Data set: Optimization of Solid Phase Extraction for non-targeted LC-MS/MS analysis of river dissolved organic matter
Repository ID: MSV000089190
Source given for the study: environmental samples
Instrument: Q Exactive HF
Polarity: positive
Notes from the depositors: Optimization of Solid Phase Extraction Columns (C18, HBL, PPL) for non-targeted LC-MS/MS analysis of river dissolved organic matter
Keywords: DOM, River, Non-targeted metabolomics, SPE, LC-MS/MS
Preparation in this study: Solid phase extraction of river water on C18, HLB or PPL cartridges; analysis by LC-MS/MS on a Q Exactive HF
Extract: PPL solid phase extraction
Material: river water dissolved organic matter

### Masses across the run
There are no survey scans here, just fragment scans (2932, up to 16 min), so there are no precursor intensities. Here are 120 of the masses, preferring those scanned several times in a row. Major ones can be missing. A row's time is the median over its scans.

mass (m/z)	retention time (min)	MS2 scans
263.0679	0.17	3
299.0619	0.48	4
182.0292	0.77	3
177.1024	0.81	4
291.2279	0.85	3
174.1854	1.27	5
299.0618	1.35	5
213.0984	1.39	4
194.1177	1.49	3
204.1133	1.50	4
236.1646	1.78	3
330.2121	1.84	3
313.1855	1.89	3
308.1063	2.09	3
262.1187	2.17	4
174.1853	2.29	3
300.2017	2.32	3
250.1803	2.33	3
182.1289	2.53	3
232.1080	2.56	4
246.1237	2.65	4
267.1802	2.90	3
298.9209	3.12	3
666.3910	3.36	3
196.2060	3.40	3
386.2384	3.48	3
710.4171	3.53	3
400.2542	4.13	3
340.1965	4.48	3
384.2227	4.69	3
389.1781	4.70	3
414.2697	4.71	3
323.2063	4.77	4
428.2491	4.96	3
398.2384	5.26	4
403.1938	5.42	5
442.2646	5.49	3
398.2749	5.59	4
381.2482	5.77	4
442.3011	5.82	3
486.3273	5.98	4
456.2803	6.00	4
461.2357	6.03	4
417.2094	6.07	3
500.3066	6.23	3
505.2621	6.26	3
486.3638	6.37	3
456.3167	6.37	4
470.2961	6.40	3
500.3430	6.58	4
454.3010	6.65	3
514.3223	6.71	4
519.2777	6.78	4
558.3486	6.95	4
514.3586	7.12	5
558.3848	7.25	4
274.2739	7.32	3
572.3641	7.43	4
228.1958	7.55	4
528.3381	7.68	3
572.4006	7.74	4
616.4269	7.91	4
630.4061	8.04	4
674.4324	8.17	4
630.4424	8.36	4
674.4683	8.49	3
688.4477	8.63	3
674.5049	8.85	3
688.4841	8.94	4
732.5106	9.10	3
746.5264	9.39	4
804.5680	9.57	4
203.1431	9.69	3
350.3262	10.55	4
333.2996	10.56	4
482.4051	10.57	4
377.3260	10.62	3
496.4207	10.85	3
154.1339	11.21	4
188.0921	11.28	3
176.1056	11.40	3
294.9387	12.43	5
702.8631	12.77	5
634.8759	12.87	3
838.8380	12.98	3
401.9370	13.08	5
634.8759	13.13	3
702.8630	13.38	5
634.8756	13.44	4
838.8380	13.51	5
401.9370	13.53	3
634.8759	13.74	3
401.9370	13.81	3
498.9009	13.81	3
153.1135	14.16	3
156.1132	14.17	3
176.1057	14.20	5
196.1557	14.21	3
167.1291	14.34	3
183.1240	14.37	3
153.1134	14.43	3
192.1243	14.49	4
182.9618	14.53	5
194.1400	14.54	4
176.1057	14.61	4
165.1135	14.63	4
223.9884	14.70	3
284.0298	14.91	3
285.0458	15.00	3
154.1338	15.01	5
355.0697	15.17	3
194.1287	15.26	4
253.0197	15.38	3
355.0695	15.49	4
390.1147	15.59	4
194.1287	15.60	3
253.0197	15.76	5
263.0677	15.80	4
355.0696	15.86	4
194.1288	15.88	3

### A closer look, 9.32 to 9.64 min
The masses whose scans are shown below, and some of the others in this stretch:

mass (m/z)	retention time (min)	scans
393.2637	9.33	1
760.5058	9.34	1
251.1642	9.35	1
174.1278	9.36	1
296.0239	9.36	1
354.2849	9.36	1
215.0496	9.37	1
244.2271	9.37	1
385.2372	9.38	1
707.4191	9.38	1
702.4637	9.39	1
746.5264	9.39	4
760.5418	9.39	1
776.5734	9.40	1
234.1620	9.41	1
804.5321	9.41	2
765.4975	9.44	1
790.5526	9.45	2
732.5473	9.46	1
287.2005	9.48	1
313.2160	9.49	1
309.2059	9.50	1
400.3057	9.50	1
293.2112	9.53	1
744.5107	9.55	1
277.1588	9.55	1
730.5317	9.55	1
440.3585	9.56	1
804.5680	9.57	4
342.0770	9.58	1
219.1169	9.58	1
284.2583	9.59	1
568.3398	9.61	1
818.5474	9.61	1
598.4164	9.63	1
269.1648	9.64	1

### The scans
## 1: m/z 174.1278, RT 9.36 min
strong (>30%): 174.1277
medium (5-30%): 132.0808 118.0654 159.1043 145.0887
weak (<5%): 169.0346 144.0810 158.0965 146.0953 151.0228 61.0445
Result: Likely 2,2,4-Trimethyl-1,2-dihydroquinoline, CC1=CC(C)(C)Nc2ccccc21 or a close isomer (C12H15N, [M+H]+). Class: Quinolines and derivatives.
Fragment ions: 174.1277 = C12H16N+ precursor; 159.1043 = C11H13N+•; 158.0965 = C11H12N+; 145.0887 = C10H11N+•; 144.0810 = C10H10N+; 132.0808 = C9H10N+; 118.0654 = C8H8N+
Candidates for C12H15N [M+H]+, with the chance of each: 2,2,4-Trimethyl-1,2-dihydroquinoline, CC1=CC(C)(C)Nc2ccccc21, p=0.43; other, p=0.57

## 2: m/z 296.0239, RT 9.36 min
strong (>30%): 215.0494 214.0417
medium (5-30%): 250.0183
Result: Likely Diclofenac, O=C(O)Cc1ccccc1Nc1c(Cl)cccc1Cl (C14H11Cl2NO2, [M+H]+). Class: Benzene and substituted derivatives.
Fragment ions: 250.0183 = C13H10Cl2N+; 215.0494 = C13H10ClN+•; 214.0417 = C13H9ClN+
Candidates for C14H11Cl2NO2 [M+H]+, with the chance of each: Diclofenac, O=C(O)Cc1ccccc1Nc1c(Cl)cccc1Cl, p=0.80; 2-[3-amino-2-(2,6-dichlorophenyl)phenyl]acetic acid, Nc1cccc(CC(=O)O)c1-c1c(Cl)cccc1Cl, p=0.05; other, p=0.15

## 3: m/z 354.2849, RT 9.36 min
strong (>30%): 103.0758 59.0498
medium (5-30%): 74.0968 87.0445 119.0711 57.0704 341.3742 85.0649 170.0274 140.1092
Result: C17H40NO6+; most likely C17H36O6 as [M+NH4]+. No structure assigned. Class: Organooxygen compounds.
Fragment ions: 119.0711 = C5H11O3+; 103.0758 = C5H11O2+; 87.0445 = C4H7O2+; 85.0649 = C5H9O+; 59.0498 = C3H7O+; 57.0704 = C4H9+
Candidates for C17H36O6 [M+NH4]+, with the chance of each: CCCCOCCOCCOCOCCOCCOCCCC, p=0.42; other, p=0.58

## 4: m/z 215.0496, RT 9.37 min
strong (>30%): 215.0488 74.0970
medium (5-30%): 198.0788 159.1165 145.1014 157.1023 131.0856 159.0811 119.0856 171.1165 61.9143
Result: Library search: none. No formula scored well.

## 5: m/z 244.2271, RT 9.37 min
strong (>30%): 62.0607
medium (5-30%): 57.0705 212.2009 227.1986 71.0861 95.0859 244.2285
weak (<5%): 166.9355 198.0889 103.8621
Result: N-lauroylethanolamine, CCCCCCCCCCCC(=O)NCCO or a close isomer (C14H29NO2, [M+H]+). Class: Organonitrogen compounds.
Fragment ions: 244.2285 = C14H30NO2+ precursor; 212.2009 = C13H26NO+; 95.0859 = C7H11+; 71.0861 = C5H11+; 62.0607 = C2H8NO+; 57.0705 = C4H9+

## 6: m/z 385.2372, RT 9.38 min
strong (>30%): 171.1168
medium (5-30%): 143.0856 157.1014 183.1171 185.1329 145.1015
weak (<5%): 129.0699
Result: C24H33O4+; most likely C24H32O4 as [M+H]+. No structure assigned. Class: Prenol lipids.
Fragment ions: 185.1329 = C14H17+; 183.1171 = C14H15+; 171.1168 = C13H15+; 157.1014 = C12H13+; 145.1015 = C11H13+; 143.0856 = C11H11+; 129.0699 = C10H9+
Candidates, with the chance of each: Abiesadine i, CC(C)(O)c1ccc2c(c1)CCC1C(C)(COC(=O)CCC(=O)O)CCCC21C as [M+H-H2O]+, p=0.09; C=C(C)c1ccc2c(c1)CCC1C(C)(COC(=O)CCC(=O)O)CCCC21C as [M+H]+ (in silico), p=0.03; other, p=0.88

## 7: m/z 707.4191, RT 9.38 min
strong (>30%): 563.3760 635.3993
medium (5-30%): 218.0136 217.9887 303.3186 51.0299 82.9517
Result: C33H64NaO14+; most likely C33H64O14 as [M+Na]+. No structure assigned. Class: Carboxylic acids and derivatives. Another ion of the same compound would help confirm this.
Fragment ions: 563.3760 = C27H56NaO10+

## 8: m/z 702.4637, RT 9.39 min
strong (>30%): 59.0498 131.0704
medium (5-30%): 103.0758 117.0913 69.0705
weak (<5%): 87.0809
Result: Elutes with scan 7, and together they fit one molecule, C33H64O14, as [M+Na]+ there and [M+NH4]+ here. That would make the ion C33H68NO14+.
Fragment ions: 131.0704 = C6H11O3+; 117.0913 = C6H13O2+; 103.0758 = C5H11O2+; 87.0809 = C5H11O+; 69.0705 = C5H9+; 59.0498 = C3H7O+

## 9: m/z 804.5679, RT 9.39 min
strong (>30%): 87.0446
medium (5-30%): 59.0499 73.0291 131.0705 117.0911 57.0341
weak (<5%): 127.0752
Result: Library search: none. No formula scored well. Fragments with one fitting formula: 131.0705 C6H11O3+, 117.0911 C6H13O2+.

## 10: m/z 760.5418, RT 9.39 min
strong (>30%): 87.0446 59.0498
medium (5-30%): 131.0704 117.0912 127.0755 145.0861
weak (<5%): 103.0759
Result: Tentative composition C37H78NO14+.
Fragment ions: 145.0861 = C7H13O3+; 131.0704 = C6H11O3+; 127.0755 = C7H11O2+; 117.0912 = C6H13O2+; 103.0759 = C5H11O2+; 87.0446 = C4H7O2+; 59.0498 = C3H7O+

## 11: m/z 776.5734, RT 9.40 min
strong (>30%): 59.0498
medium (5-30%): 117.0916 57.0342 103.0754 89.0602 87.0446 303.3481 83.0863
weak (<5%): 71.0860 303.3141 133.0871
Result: Tentative composition C38H82NO14+. The call may need more than this one scan.
Fragment ions: 117.0916 = C6H13O2+; 103.0754 = C5H11O2+; 89.0602 = C4H9O2+; 87.0446 = C4H7O2+; 83.0863 = C6H11+; 71.0860 = C5H11+; 59.0498 = C3H7O+; 57.0342 = C3H5O+
Candidates for C38H78O14 [M+NH4]+, with the chance of each: CCCCCCCCCCCCOCCOCCOCCOCCOCCOCCOCCOCCOCCOCCOCCOCCOCCO, p=0.23; other, p=0.77

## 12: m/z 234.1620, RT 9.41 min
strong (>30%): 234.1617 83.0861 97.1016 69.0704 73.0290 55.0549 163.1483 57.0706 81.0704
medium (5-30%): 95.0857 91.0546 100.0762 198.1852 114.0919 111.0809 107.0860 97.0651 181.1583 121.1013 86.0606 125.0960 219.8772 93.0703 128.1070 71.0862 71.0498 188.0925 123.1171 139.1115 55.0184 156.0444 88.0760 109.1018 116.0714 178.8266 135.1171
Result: Tentative composition C12H25ClNO+.
Fragment ions: 234.1617 = C12H25ClNO+ precursor; 198.1852 = C12H24NO+; 128.1070 = C7H14NO+; 125.0960 = C8H13O+; 123.1171 = C9H15+; 121.1013 = C9H13+; 114.0919 = C6H12NO+; 111.0809 = C7H11O+; 109.1018 = C8H13+; 107.0860 = C8H11+; 100.0762 = C5H10NO+; 97.1016 = C7H13+; 97.0651 = C6H9O+; 95.0857 = C7H11+; 93.0703 = C7H9+; 88.0760 = C4H10NO+; 86.0606 = C4H8NO+; 83.0861 = C6H11+; 81.0704 = C6H9+; 71.0862 = C5H11+; 71.0498 = C4H7O+; 69.0704 = C5H9+; 57.0706 = C4H9+; 55.0549 = C4H7+; 55.0184 = C3H3O+
Candidates for C12H24ClNO [M+H]+, with the chance of each: 12-chlorododecanamide, NC(=O)CCCCCCCCCCCCl, p=0.37; other, p=0.63

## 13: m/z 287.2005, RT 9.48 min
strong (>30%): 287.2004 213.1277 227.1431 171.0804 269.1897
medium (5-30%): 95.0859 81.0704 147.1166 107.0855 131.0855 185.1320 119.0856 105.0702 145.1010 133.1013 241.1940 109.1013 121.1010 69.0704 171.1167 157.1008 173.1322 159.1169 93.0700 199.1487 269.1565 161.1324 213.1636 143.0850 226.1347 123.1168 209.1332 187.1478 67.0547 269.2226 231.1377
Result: C19H27O2+; most likely C19H26O2 as [M+H]+. No structure assigned.
Fragment ions: 287.2004 = C19H27O2+ precursor; 269.1897 = C19H25O+; 231.1377 = C15H19O2+; 227.1431 = C16H19O+; 226.1347 = C16H18O+•; 213.1636 = C16H21+; 213.1277 = C15H17O+; 209.1332 = C16H17+; 199.1487 = C15H19+; 187.1478 = C14H19+; 185.1320 = C14H17+; 173.1322 = C13H17+; 171.1167 = C13H15+; 171.0804 = C12H11O+; 161.1324 = C12H17+; 159.1169 = C12H15+; 157.1008 = C12H13+; 147.1166 = C11H15+; 145.1010 = C11H13+; 143.0850 = C11H11+; 133.1013 = C10H13+; 131.0855 = C10H11+; 123.1168 = C9H15+; 121.1010 = C9H13+; 119.0856 = C9H11+; 109.1013 = C8H13+; 107.0855 = C8H11+; 105.0702 = C8H9+; 95.0859 = C7H11+; 93.0700 = C7H9+; 81.0704 = C6H9+; 69.0704 = C5H9+; 67.0547 = C5H7+
Candidates for C19H26O2 [M+H]+, with the chance of each: 19-Nor-4-hydroxyabieta-8,11,13-trien-7-one, CC(C)c1ccc2c(c1)C(=O)CC1C(C)(O)CCCC21C, p=0.15; other, p=0.85

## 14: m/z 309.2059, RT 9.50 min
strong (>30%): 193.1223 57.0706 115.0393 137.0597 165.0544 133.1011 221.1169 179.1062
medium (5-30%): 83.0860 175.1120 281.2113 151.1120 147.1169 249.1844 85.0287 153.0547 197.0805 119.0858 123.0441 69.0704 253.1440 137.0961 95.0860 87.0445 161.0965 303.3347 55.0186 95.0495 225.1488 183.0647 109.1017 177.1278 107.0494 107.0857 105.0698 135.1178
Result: The ion is C18H29O4+.
Fragment ions: 281.2113 = C17H29O3+; 253.1440 = C14H21O4+; 249.1844 = C16H25O2+; 225.1488 = C13H21O3+; 221.1169 = C13H17O3+; 197.0805 = C10H13O4+; 193.1223 = C12H17O2+; 183.0647 = C9H11O4+; 179.1062 = C11H15O2+; 177.1278 = C12H17O+; 175.1120 = C12H15O+; 165.0544 = C9H9O3+; 161.0965 = C11H13O+; 153.0547 = C8H9O3+; 151.1120 = C10H15O+; 147.1169 = C11H15+; 137.0961 = C9H13O+; 137.0597 = C8H9O2+; 135.1178 = C10H15+; 133.1011 = C10H13+; 123.0441 = C7H7O2+; 119.0858 = C9H11+; 115.0393 = C5H7O3+; 109.1017 = C8H13+; 107.0857 = C8H11+; 107.0494 = C7H7O+; 105.0698 = C8H9+; 95.0860 = C7H11+; 95.0495 = C6H7O+; 87.0445 = C4H7O2+; 85.0287 = C4H5O2+; 83.0860 = C6H11+; 69.0704 = C5H9+; 57.0706 = C4H9+; 55.0186 = C3H3O+

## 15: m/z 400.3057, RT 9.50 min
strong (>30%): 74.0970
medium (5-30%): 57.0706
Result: The ion is C22H42NO5+.
Fragment ions: 74.0970 = C4H12N+; 57.0706 = C4H9+
Candidates for C22H38O5 [M+NH4]+, with the chance of each: CC(C)CC(CC=C1CC(CO)(COC(=O)C(C)(C)C)OC1=O)CC(C)C, p=0.24; other, p=0.76

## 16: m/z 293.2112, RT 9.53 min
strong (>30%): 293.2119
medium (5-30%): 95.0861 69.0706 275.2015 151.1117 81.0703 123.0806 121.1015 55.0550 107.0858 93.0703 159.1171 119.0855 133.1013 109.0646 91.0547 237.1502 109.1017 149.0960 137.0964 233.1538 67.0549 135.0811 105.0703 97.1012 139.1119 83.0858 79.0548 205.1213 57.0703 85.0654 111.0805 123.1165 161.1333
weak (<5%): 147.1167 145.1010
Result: The ion is C18H29O3+.
Fragment ions: 293.2119 = C18H29O3+ precursor; 275.2015 = C18H27O2+; 233.1538 = C15H21O2+; 161.1333 = C12H17+; 159.1171 = C12H15+; 151.1117 = C10H15O+; 149.0960 = C10H13O+; 147.1167 = C11H15+; 145.1010 = C11H13+; 139.1119 = C9H15O+; 137.0964 = C9H13O+; 135.0811 = C9H11O+; 133.1013 = C10H13+; 123.1165 = C9H15+; 123.0806 = C8H11O+; 121.1015 = C9H13+; 119.0855 = C9H11+; 111.0805 = C7H11O+; 109.1017 = C8H13+; 109.0646 = C7H9O+; 107.0858 = C8H11+; 105.0703 = C8H9+; 97.1012 = C7H13+; 95.0861 = C7H11+; 93.0703 = C7H9+; 91.0547 = C7H7+; 85.0654 = C5H9O+; 83.0858 = C6H11+; 81.0703 = C6H9+; 79.0548 = C6H7+; 69.0706 = C5H9+; 67.0549 = C5H7+; 57.0703 = C4H9+; 55.0550 = C4H7+
Candidates for C18H28O3 [M+H]+, with the chance of each: colnelenic acid, CCC=CCC=CC=COC=CCCCCCCC(=O)O, p=0.05; etherolenic acid, CCC=CC=COC=CC=CCCCCCCCC(=O)O, p=0.05; 11-[3-[(Z)-pent-2-enyl]oxiren-2-yl]undec-9-enoic acid, CCC=CCC1=C(CC=CCCCCCCCC(=O)O)O1, p=0.03; other, p=0.87

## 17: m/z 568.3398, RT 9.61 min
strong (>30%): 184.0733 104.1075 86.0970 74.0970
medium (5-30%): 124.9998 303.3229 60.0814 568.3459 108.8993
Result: LPC 22:6, C30H50NO7P, [M+H]+; lysophosphatidylcholine by its class-specific fragments.
Fragment ions: 568.3459 = C30H51NO7P+ precursor; 184.0733 = C5H15NO4P+; 124.9998 = C2H6O4P+; 104.1075 = C5H14NO+; 86.0970 = C5H12N+; 74.0970 = C4H12N+; 60.0814 = C3H10N+

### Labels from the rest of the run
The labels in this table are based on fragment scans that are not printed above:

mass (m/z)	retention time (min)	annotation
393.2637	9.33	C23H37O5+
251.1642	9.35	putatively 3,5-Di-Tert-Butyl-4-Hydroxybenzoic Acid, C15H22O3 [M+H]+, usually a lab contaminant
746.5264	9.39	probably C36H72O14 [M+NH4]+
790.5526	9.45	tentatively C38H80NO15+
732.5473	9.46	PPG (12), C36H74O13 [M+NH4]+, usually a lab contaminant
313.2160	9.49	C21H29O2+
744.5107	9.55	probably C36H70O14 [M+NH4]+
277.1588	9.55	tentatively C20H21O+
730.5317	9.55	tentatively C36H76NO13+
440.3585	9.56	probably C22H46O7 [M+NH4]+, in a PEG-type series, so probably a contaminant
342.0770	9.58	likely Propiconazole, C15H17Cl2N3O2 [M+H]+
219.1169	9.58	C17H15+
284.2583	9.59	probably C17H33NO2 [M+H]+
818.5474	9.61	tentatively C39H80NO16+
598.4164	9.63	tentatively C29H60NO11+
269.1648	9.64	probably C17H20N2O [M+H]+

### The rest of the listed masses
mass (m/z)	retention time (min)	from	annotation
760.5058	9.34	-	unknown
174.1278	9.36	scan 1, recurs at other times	likely 2,2,4-Trimethyl-1,2-dihydroquinoline or an isomer, C12H15N [M+H]+, usually a lab contaminant (perhaps background, or a peak's tail)
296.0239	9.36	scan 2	likely Diclofenac, C14H11Cl2NO2 [M+H]+
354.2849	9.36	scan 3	probably C17H36O6 [M+NH4]+
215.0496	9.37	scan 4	unknown
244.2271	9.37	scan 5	N-lauroylethanolamine or an isomer, C14H29NO2 [M+H]+
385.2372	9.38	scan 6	probably C24H32O4 [M+H]+
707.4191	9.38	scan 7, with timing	probably [M+Na]+ of the molecule that gives 702.4637 (C33H64O14)
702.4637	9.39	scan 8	probably C33H64O14 [M+NH4]+
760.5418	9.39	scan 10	tentatively C37H78NO14+
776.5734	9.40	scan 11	tentatively C38H82NO14+
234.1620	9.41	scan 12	tentatively C12H25ClNO+
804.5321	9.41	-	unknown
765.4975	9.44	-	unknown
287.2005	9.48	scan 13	probably C19H26O2 [M+H]+
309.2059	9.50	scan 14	C18H29O4+
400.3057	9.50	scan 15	C22H42NO5+
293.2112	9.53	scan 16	C18H29O3+
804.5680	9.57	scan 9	unknown
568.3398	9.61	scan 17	LPC 22:6, C30H50NO7P [M+H]+

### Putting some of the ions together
- At 9.39 min, 2 masses probably come from one molecule, C33H64O14: 702.4637 [M+NH4]+ and 707.4191 [M+Na]+.